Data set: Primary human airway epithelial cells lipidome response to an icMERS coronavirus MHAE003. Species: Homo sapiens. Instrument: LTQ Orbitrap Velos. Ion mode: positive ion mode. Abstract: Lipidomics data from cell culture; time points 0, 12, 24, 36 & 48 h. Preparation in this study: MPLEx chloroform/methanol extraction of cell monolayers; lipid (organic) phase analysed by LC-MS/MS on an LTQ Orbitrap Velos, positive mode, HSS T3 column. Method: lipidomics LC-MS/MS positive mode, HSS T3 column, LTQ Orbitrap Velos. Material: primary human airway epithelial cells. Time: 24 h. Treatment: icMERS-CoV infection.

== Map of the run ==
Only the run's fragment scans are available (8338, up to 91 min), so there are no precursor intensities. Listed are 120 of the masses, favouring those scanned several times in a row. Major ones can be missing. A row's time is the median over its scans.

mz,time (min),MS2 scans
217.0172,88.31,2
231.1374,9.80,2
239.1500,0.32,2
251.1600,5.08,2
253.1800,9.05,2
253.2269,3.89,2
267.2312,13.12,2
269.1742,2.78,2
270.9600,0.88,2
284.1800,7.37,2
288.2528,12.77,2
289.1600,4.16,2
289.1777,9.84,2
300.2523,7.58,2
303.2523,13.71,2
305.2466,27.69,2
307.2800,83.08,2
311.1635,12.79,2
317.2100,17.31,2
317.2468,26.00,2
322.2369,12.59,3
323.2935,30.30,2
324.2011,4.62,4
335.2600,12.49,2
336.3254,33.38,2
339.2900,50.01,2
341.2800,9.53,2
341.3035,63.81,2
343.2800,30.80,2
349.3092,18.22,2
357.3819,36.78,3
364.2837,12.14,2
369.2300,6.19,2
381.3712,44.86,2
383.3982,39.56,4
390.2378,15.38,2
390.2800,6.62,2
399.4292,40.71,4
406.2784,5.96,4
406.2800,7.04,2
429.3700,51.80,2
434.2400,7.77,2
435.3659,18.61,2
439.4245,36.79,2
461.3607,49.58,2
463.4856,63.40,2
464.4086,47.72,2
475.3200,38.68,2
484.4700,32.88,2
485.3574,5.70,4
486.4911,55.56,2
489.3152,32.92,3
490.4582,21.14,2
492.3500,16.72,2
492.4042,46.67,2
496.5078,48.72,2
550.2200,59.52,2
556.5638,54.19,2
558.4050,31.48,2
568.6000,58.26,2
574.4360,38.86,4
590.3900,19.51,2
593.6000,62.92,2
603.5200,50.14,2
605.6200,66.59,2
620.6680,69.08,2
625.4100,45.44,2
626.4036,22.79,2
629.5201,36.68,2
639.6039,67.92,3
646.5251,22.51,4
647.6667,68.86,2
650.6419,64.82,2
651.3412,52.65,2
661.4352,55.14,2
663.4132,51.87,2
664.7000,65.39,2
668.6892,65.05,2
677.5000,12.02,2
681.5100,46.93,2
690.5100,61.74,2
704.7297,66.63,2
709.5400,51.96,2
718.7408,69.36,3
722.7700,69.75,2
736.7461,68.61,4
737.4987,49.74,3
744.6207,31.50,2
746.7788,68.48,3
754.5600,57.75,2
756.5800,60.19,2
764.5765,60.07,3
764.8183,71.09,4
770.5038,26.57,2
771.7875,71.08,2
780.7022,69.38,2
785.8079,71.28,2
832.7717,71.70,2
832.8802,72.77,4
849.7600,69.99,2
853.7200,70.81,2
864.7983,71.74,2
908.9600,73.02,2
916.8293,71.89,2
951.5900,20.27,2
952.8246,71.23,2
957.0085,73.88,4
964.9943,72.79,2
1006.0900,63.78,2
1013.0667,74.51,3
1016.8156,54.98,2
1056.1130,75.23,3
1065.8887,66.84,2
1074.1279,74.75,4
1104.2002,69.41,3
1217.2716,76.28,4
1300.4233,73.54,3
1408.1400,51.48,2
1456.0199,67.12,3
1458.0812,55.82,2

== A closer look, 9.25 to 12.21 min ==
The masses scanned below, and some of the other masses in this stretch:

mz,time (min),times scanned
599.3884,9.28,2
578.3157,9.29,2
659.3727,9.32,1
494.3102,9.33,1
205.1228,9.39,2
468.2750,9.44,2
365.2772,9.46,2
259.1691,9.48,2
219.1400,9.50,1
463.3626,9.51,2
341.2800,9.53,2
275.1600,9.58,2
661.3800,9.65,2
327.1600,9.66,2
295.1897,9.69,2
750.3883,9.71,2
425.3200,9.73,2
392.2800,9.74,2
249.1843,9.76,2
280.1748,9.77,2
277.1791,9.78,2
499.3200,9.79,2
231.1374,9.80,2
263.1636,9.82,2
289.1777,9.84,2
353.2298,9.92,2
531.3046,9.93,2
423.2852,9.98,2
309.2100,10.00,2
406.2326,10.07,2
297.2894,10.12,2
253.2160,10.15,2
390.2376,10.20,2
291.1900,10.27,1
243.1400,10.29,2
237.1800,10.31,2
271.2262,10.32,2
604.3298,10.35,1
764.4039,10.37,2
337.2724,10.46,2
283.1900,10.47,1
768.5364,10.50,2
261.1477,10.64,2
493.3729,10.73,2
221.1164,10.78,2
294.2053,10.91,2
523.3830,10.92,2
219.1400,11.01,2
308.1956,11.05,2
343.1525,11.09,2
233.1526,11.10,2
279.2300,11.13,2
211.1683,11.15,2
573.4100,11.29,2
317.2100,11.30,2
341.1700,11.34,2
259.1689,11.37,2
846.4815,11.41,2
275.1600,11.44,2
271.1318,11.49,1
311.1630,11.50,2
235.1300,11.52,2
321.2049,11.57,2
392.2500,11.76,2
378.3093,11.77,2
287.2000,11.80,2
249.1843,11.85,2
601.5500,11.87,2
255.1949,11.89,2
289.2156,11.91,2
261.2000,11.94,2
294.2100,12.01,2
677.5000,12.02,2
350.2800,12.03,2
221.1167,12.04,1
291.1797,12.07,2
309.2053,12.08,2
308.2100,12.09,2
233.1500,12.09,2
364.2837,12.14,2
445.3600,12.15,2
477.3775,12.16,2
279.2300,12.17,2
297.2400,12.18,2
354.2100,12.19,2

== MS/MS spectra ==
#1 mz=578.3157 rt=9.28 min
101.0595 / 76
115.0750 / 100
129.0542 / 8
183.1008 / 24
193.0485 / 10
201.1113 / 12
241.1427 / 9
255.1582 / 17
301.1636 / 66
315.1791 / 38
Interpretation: C27H48NO12+; most likely C27H44O12 as [M+NH4]+. No structure assigned.
Fragment ions:
315.1791 C16H27O6+
301.1636 C15H25O6+
255.1582 C14H23O4+
241.1427 C13H21O4+
201.1113 C10H17O4+
193.0485 C10H9O4+
183.1008 C10H15O3+
129.0542 C6H9O3+
115.0750 C6H11O2+
101.0595 C5H9O2+

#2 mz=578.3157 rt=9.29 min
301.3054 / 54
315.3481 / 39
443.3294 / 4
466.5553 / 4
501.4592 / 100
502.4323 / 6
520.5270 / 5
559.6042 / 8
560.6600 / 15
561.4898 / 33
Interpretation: Ion formula C27H48NO12+; adduct and structure open. A better scan would help confirm this. Much of the strong signal is not assigned to this ion.

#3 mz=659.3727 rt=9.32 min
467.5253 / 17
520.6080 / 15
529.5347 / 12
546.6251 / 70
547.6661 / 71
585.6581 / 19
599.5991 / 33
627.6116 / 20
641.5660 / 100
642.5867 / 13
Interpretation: Ion formula C32H55N2O12+; adduct and structure open. Another ion of the same compound would help confirm this. Much of the strong signal is not assigned to this ion.

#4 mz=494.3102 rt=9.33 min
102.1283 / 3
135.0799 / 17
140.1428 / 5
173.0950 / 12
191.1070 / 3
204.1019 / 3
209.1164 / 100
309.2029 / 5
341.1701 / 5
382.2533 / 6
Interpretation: Tentatively CCCCOCCOCC(O)COc1ccc(C(C)(C)c2ccc(OCC(O)CO)cc2)cc1 or a related isomer (C27H40O7, [M+NH4]+).
Possible structures for C27H40O7 [M+NH4]+ (probability):
CCCCOCCOCC(O)COc1ccc(C(C)(C)c2ccc(OCC(O)CO)cc2)cc1 45%
other 55%
Fragment ions:
209.1164 C12H17O3+
173.0950 C12H13O+
135.0799 C9H11O+

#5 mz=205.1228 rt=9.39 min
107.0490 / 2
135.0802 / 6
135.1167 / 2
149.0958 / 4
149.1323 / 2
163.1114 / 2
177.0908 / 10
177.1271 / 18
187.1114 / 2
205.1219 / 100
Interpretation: Ion formula C13H17O2+; adduct and structure open.
Possible structures for C13H16O2 [M+H]+ (probability):
4-ethoxy-5,6,7,8-tetrahydronaphthalene-1-carbaldehyde, CCOc1ccc(C=O)c2c1CCCC2 9%
6,8-diethyl-3,4-dihydrochromen-2-one, CCc1cc(CC)c2c(c1)CCC(=O)O2 4%
other 87%
Fragment ions:
205.1219 precursor
187.1114 C13H15O+ loss of H2O
177.1271 C12H17O+ loss of CO
177.0908 C11H13O2+ loss of C2H4
163.1114 C11H15O+ loss of C2H2O
149.1323 C11H17+ loss of C2O2
149.0958 C10H13O+ loss of C3H4O
135.1167 C10H15+ loss of C3H2O2
135.0802 C9H11O+ loss of C4H6O
107.0490 C7H7O+ loss of C6H10O

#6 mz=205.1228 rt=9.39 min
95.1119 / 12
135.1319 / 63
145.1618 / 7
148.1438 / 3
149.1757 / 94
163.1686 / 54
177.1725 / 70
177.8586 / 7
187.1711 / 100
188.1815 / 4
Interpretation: Ion formula C13H17O2+; adduct and structure open. A better scan would help confirm this. Much of the strong signal is not assigned to this ion.

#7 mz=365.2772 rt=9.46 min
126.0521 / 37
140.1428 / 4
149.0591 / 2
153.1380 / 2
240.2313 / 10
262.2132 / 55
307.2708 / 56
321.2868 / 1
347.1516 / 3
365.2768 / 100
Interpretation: [M+Na]+ of C19H38N2O3: Lauramidopropyl betaine, CCCCCCCCCCCC(=O)NCCC[N+](C)(C)CC(=O)[O-], or an isomer much like it.
Fragment ions:
365.2768 precursor
307.2708 C17H36N2NaO+ loss of C2H2O2
262.2132 C15H29NNaO+
240.2313 C15H30NO+
153.1380 C9H17N2+
140.1428 C9H18N+
126.0521 C4H9NNaO2+

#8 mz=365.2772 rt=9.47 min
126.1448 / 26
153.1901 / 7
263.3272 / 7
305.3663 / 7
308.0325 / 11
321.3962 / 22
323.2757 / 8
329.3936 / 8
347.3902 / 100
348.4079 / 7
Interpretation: Ion formula C19H38N2NaO3+; adduct and structure open. A better scan would help confirm this. Much of the strong signal is not assigned to this ion.

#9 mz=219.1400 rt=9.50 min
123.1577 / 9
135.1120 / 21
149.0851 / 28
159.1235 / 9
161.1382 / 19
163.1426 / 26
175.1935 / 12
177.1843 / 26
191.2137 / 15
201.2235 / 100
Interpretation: Small ions: 135.1120 C5H15N2O2+. No formula scored well. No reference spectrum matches.

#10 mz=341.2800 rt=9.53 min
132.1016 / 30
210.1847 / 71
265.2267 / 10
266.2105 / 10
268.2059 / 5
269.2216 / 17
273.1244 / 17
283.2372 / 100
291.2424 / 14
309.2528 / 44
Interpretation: Neutral losses: CH4O to 309.2528. Ranked ion formulas (unconfirmed): C19H37N2O3+ 0.19. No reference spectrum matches.

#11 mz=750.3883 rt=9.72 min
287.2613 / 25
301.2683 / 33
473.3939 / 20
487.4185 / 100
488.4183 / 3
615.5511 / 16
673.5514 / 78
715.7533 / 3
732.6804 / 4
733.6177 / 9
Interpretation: Ion formula C35H60NO16+; adduct and structure open. A better scan would help confirm this.

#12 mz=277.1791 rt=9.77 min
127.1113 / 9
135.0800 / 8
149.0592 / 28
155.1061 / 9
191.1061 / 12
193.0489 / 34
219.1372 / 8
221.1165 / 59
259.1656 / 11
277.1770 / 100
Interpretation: Ion formula C17H25O3+; adduct and structure open.
Fragment ions:
277.1770 precursor
221.1165 C13H17O3+ loss of C4H8
219.1372 C14H19O2+ loss of C3H6O
191.1061 C12H15O2+ loss of C5H10O
155.1061 C9H15O2+
149.0592 C9H9O2+
135.0800 C9H11O+
127.1113 C8H15O+

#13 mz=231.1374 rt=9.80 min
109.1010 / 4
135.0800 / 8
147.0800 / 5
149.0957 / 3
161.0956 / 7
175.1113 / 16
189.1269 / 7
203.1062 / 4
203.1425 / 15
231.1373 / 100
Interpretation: Ion formula C15H19O2+; adduct and structure open.
Fragment ions:
231.1373 precursor
203.1425 C14H19O+ loss of CO
203.1062 C13H15O2+ loss of C2H4
189.1269 C13H17O+ loss of C2H2O
175.1113 C12H15O+ loss of C3H4O
161.0956 C11H13O+ loss of C4H6O
149.0957 C10H13O+ loss of C5H6O
147.0800 C10H11O+ loss of C5H8O
135.0800 C9H11O+ loss of C6H8O
109.1010 C8H13+

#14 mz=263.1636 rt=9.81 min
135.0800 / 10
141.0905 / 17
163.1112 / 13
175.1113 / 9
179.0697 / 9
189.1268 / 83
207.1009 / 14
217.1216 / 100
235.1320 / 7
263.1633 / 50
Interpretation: Ion formula C16H23O3+; adduct and structure open.
Fragment ions:
263.1633 precursor
235.1320 C14H19O3+ loss of C2H4
217.1216 C14H17O2+ loss of C2H6O
207.1009 C12H15O3+ loss of C4H8
189.1268 C13H17O+ loss of C3H6O2
179.0697 C10H11O3+ loss of C6H12
175.1113 C12H15O+ loss of C4H8O2
163.1112 C11H15O+
141.0905 C8H13O2+
135.0800 C9H11O+

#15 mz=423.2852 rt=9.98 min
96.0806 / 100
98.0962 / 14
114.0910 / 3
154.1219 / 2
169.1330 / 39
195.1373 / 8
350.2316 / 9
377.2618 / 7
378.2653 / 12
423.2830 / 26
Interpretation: Neutral losses: CH3NO to 378.2653. Small ions: 98.0962 C6H12N+, 96.0806 C6H10N+. Ranked ion formulas (unconfirmed): C23H39N2O5+ 0.39. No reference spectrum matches.

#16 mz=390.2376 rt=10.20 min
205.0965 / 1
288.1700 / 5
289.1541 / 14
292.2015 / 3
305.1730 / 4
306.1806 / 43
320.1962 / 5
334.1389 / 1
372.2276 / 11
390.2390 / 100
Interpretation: C21H32N3O4+; most likely C21H31N3O4 as [M+H]+. No structure assigned.
Fragment ions:
390.2390 precursor
372.2276 C21H30N3O3+ loss of H2O
320.1962 C17H26N3O3+ loss of C4H6O
306.1806 C16H24N3O3+ loss of C5H8O
305.1730 C18H25O4+ loss of C3H7N3
292.2015 C16H26N3O2+ loss of C5H6O2
289.1541 C16H21N2O3+
288.1700 C16H22N3O2+

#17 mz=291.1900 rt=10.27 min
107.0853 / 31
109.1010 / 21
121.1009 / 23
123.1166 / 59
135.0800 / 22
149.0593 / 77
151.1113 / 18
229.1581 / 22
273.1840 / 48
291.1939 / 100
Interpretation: Small ions: 123.1166 C9H15+, 121.1009 C9H13+, 109.1010 C8H13+, 107.0853 C8H11+. No formula scored well. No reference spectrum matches.

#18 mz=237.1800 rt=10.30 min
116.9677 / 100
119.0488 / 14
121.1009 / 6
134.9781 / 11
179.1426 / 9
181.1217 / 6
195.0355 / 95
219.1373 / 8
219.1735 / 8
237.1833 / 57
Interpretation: No formula scored well. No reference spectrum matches.

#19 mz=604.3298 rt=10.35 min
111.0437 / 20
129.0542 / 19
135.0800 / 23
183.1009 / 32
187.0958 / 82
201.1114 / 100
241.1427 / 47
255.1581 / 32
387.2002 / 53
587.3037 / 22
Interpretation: Ion formula probably C29H50NO12+.
Fragment ions:
587.3037 C29H47O12+ loss of NH3
387.2002 C19H31O8+
255.1581 C14H23O4+
241.1427 C13H21O4+
201.1114 C10H17O4+
187.0958 C9H15O4+
183.1009 C10H15O3+
135.0800 C9H11O+
129.0542 C6H9O3+
111.0437 C6H7O2+

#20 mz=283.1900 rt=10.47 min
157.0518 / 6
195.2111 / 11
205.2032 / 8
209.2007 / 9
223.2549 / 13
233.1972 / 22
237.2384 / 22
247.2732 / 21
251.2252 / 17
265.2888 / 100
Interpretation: Ion formula probably C16H27O4+. A better scan would help confirm this. Much of the strong signal is not assigned to this ion.

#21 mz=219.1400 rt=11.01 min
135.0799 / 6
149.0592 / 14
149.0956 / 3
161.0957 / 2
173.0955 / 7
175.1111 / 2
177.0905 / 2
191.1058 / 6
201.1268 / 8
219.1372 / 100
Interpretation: C14H19O2+; most likely C14H18O2 as [M+H]+. No structure assigned.
Fragment ions:
219.1372 precursor
201.1268 C14H17O+ loss of H2O
191.1058 C12H15O2+ loss of C2H4
177.0905 C11H13O2+ loss of C3H6
175.1111 C12H15O+ loss of C2H4O
173.0955 C12H13O+ loss of C2H6O
161.0957 C11H13O+ loss of C3H6O
149.0956 C10H13O+ loss of C4H6O
149.0592 C9H9O2+ loss of C5H10
135.0799 C9H11O+ loss of C5H8O

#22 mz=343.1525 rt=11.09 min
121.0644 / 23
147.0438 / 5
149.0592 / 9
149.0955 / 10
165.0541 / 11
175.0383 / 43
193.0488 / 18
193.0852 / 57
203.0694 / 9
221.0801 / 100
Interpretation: Ion formula C20H23O5+; adduct and structure open.
Fragment ions:
221.0801 C12H13O4+
203.0694 C12H11O3+
193.0852 C11H13O3+
193.0488 C10H9O4+
175.0383 C10H7O3+
165.0541 C9H9O3+
149.0955 C10H13O+
149.0592 C9H9O2+
147.0438 C9H7O2+
121.0644 C8H9O+

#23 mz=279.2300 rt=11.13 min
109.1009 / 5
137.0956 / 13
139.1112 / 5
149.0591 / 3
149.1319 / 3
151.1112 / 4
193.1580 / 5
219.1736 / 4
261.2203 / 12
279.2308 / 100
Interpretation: Ion formula C18H31O2+; adduct and structure open.
Fragment ions:
279.2308 precursor
261.2203 C18H29O+ loss of H2O
219.1736 C15H23O+ loss of C3H8O
193.1580 C13H21O+ loss of C5H10O
151.1112 C10H15O+
149.1319 C11H17+
139.1112 C9H15O+
137.0956 C9H13O+
109.1009 C8H13+

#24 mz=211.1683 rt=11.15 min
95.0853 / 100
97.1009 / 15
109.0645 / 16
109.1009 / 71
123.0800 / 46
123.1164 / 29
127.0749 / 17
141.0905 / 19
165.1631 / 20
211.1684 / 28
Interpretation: C13H23O2+; most likely C13H22O2 as [M+H]+. No structure assigned.
Fragment ions:
211.1684 precursor
165.1631 C12H21+ loss of CH2O2
141.0905 C8H13O2+ loss of C5H10
127.0749 C7H11O2+ loss of C6H12
123.1164 C9H15+ loss of C4H8O2
123.0800 C8H11O+ loss of C5H12O
109.1009 C8H13+
109.0645 C7H9O+
97.1009 C7H13+
95.0853 C7H11+

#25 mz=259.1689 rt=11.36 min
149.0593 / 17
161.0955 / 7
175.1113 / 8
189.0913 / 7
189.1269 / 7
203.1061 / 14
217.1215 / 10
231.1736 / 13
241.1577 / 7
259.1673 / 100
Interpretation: Ion formula C17H23O2+; adduct and structure open.
Fragment ions:
259.1673 precursor
241.1577 C17H21O+ loss of H2O
231.1736 C16H23O+ loss of CO
217.1215 C14H17O2+ loss of C3H6
203.1061 C13H15O2+ loss of C4H8
189.1269 C13H17O+ loss of C4H6O
189.0913 C12H13O2+ loss of C5H10
175.1113 C12H15O+ loss of C5H8O
161.0955 C11H13O+ loss of C6H10O
149.0593 C9H9O2+

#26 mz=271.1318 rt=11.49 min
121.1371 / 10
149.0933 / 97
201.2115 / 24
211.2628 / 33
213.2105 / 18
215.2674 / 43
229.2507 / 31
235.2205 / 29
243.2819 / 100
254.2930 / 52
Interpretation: Ion formula C17H19O3+; adduct and structure open. A better scan would help confirm this. Much of the strong signal is not assigned to this ion.

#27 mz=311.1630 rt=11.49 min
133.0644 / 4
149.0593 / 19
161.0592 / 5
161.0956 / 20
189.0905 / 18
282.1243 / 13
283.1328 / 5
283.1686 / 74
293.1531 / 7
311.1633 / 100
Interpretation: Ion formula C20H23O3+; adduct and structure open.
Fragment ions:
311.1633 precursor
293.1531 C20H21O2+ loss of H2O
283.1686 C19H23O2+ loss of CO
283.1328 C18H19O3+ loss of C2H4
282.1243 C18H18O3+•
189.0905 C12H13O2+
161.0956 C11H13O+
161.0592 C10H9O2+
149.0593 C9H9O2+
133.0644 C9H9O+

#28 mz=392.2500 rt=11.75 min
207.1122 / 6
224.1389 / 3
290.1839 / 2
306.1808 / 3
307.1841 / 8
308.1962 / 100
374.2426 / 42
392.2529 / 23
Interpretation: C21H34N3O4+; most likely C21H33N3O4 as [M+H]+. No structure assigned.
Possible structures for C21H33N3O4 [M+H]+ (probability):
CC(C)(C)C(=O)Nc1cc(NC(=O)C(C)(C)C)c(O)c(NC(=O)C(C)(C)C)c1 (in silico) 4%
CC(C)CC(=O)Nc1cc(NC(=O)CC(C)C)c(O)c(NC(=O)CC(C)C)c1 (in silico) 4%
CCCCC(=O)Nc1cc(NC(=O)CCCC)c(O)c(NC(=O)CCCC)c1 (in silico) 3%
other 89%
Fragment ions:
392.2529 precursor
374.2426 C21H32N3O3+ loss of H2O
308.1962 C16H26N3O3+ loss of C5H8O
207.1122 C11H15N2O2+

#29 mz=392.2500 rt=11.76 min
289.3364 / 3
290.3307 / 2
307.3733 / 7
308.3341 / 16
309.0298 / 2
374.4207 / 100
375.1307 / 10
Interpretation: Ion formula C21H34N3O4+; adduct and structure open. A better scan would help confirm this. Much of the strong signal is not assigned to this ion.

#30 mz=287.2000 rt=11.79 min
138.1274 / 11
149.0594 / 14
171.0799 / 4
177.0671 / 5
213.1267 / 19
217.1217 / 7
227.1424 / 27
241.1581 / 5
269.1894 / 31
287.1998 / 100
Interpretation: C19H27O2+; most likely C19H26O2 as [M+H]+. No structure assigned.
Fragment ions:
287.1998 precursor
269.1894 C19H25O+ loss of H2O
241.1581 C17H21O+ loss of C2H6O
227.1424 C16H19O+ loss of C3H8O
217.1217 C14H17O2+ loss of C5H10
213.1267 C15H17O+ loss of C4H10O
171.0799 C12H11O+
149.0594 C9H9O2+

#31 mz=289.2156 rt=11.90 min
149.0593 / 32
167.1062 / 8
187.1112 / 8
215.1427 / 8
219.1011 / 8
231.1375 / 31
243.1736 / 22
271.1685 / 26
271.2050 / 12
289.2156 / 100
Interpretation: Ion formula C19H29O2+; adduct and structure open.
Fragment ions:
289.2156 precursor
271.2050 C19H27O+ loss of H2O
243.1736 C17H23O+ loss of C2H6O
231.1375 C15H19O2+ loss of C4H10
215.1427 C15H19O+ loss of C4H10O
187.1112 C13H15O+
167.1062 C10H15O2+
149.0593 C9H9O2+

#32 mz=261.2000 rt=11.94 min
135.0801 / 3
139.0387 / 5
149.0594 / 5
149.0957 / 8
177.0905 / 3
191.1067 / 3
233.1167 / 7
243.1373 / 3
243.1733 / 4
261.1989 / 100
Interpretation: No formula scored well. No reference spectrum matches.

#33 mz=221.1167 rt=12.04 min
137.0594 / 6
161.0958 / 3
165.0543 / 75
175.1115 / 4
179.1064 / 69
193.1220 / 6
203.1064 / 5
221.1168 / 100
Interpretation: Ion formula C13H17O3+; adduct and structure open.
Fragment ions:
221.1168 precursor
203.1064 C13H15O2+ loss of H2O
193.1220 C12H17O2+ loss of CO
179.1064 C11H15O2+ loss of C2H2O
175.1115 C12H15O+ loss of CH2O2
165.0543 C9H9O3+ loss of C4H8
161.0958 C11H13O+ loss of C2H4O2
137.0594 C8H9O2+ loss of C5H8O

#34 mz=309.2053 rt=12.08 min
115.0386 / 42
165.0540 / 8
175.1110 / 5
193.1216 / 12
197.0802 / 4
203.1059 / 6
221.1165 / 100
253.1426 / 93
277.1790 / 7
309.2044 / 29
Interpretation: Ion formula C18H29O4+; adduct and structure open.
Fragment ions:
309.2044 precursor
277.1790 C17H25O3+ loss of CH4O
253.1426 C14H21O4+ loss of C4H8
221.1165 C13H17O3+ loss of C5H12O
193.1216 C12H17O2+
175.1110 C12H15O+
165.0540 C9H9O3+
115.0386 C5H7O3+

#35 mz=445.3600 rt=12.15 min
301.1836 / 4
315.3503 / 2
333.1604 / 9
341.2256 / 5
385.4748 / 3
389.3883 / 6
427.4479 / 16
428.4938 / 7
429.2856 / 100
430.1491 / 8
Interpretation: Reads as siloxane background ion. A better scan would help confirm this.

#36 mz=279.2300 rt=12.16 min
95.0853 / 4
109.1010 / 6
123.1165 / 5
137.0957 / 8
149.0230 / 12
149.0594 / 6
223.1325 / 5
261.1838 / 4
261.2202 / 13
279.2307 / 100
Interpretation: Ion formula C18H31O2+; adduct and structure open.
Fragment ions:
279.2307 precursor
261.2202 C18H29O+ loss of H2O
137.0957 C9H13O+
123.1165 C9H15+
109.1010 C8H13+
95.0853 C7H11+

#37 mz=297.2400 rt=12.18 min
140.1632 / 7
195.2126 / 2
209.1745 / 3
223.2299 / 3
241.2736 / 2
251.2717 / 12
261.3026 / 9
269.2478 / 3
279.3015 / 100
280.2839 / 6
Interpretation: Ion formula probably C18H33O3+. A better scan would help confirm this. Much of the strong signal is not assigned to this ion.

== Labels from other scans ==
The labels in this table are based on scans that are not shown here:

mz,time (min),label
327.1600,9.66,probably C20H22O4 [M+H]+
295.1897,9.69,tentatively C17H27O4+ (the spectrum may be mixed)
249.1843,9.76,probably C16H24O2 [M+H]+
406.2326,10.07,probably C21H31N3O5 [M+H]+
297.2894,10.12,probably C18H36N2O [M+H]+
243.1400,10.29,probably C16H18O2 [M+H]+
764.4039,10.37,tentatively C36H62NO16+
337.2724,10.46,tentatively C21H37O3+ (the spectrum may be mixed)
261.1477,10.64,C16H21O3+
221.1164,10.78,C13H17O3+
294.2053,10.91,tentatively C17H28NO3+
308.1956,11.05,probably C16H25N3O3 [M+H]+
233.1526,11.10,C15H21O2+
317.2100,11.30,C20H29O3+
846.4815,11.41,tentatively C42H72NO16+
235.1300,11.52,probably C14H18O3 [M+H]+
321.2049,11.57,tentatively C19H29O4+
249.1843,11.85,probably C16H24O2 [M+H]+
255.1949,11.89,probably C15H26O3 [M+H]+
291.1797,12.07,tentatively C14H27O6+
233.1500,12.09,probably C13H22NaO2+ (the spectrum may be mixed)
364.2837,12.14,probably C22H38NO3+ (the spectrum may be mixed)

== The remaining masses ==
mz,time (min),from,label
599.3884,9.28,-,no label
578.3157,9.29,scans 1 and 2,probably C27H44O12 [M+NH4]+
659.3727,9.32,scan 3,probably C32H55N2O12+ (the spectrum may be mixed)
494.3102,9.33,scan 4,"tentatively CCCCOCCOCC(O)COc1ccc(C(C)(C)c2ccc(OCC(O)CO)cc2)cc1 or an isomer, C27H40O7 [M+NH4]+, usually a lab contaminant"
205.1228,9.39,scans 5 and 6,C13H17O2+
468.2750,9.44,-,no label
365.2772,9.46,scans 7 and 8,"Lauramidopropyl betaine or an isomer, C19H38N2O3 [M+Na]+, usually a lab contaminant"
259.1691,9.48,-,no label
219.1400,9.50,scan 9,no label
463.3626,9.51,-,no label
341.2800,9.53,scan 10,no label
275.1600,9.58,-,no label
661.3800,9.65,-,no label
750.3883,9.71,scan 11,probably C35H60NO16+
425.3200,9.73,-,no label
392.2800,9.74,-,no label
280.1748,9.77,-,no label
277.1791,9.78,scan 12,C17H25O3+
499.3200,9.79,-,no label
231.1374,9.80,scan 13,C15H19O2+
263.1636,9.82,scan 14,C16H23O3+
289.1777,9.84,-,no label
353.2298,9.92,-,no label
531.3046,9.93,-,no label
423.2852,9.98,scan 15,no label
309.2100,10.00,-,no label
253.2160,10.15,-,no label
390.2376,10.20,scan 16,probably C21H31N3O4 [M+H]+
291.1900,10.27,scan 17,no label
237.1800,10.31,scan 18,no label
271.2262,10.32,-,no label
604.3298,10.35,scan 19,tentatively C29H50NO12+
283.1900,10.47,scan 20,tentatively C16H27O4+ (the spectrum may be mixed)
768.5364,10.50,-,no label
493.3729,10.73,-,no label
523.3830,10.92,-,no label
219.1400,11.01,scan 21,probably C14H18O2 [M+H]+
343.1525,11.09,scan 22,C20H23O5+
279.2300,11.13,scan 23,C18H31O2+
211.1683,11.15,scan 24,probably C13H22O2 [M+H]+
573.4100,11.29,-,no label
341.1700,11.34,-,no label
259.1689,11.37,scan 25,C17H23O2+
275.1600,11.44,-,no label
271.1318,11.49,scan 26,probably C17H19O3+ (the spectrum may be mixed)
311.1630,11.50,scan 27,C20H23O3+
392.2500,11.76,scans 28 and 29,probably C21H33N3O4 [M+H]+
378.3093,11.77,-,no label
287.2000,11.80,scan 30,probably C19H26O2 [M+H]+
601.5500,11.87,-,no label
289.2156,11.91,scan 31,C19H29O2+
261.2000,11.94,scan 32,no label
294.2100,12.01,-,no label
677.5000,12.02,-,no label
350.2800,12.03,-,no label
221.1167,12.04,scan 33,C13H17O3+
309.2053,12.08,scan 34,C18H29O4+
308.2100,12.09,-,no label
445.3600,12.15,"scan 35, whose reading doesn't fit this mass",no label
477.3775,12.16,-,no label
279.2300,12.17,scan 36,C18H31O2+
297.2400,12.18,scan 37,tentatively C18H33O3+ (the spectrum may be mixed)
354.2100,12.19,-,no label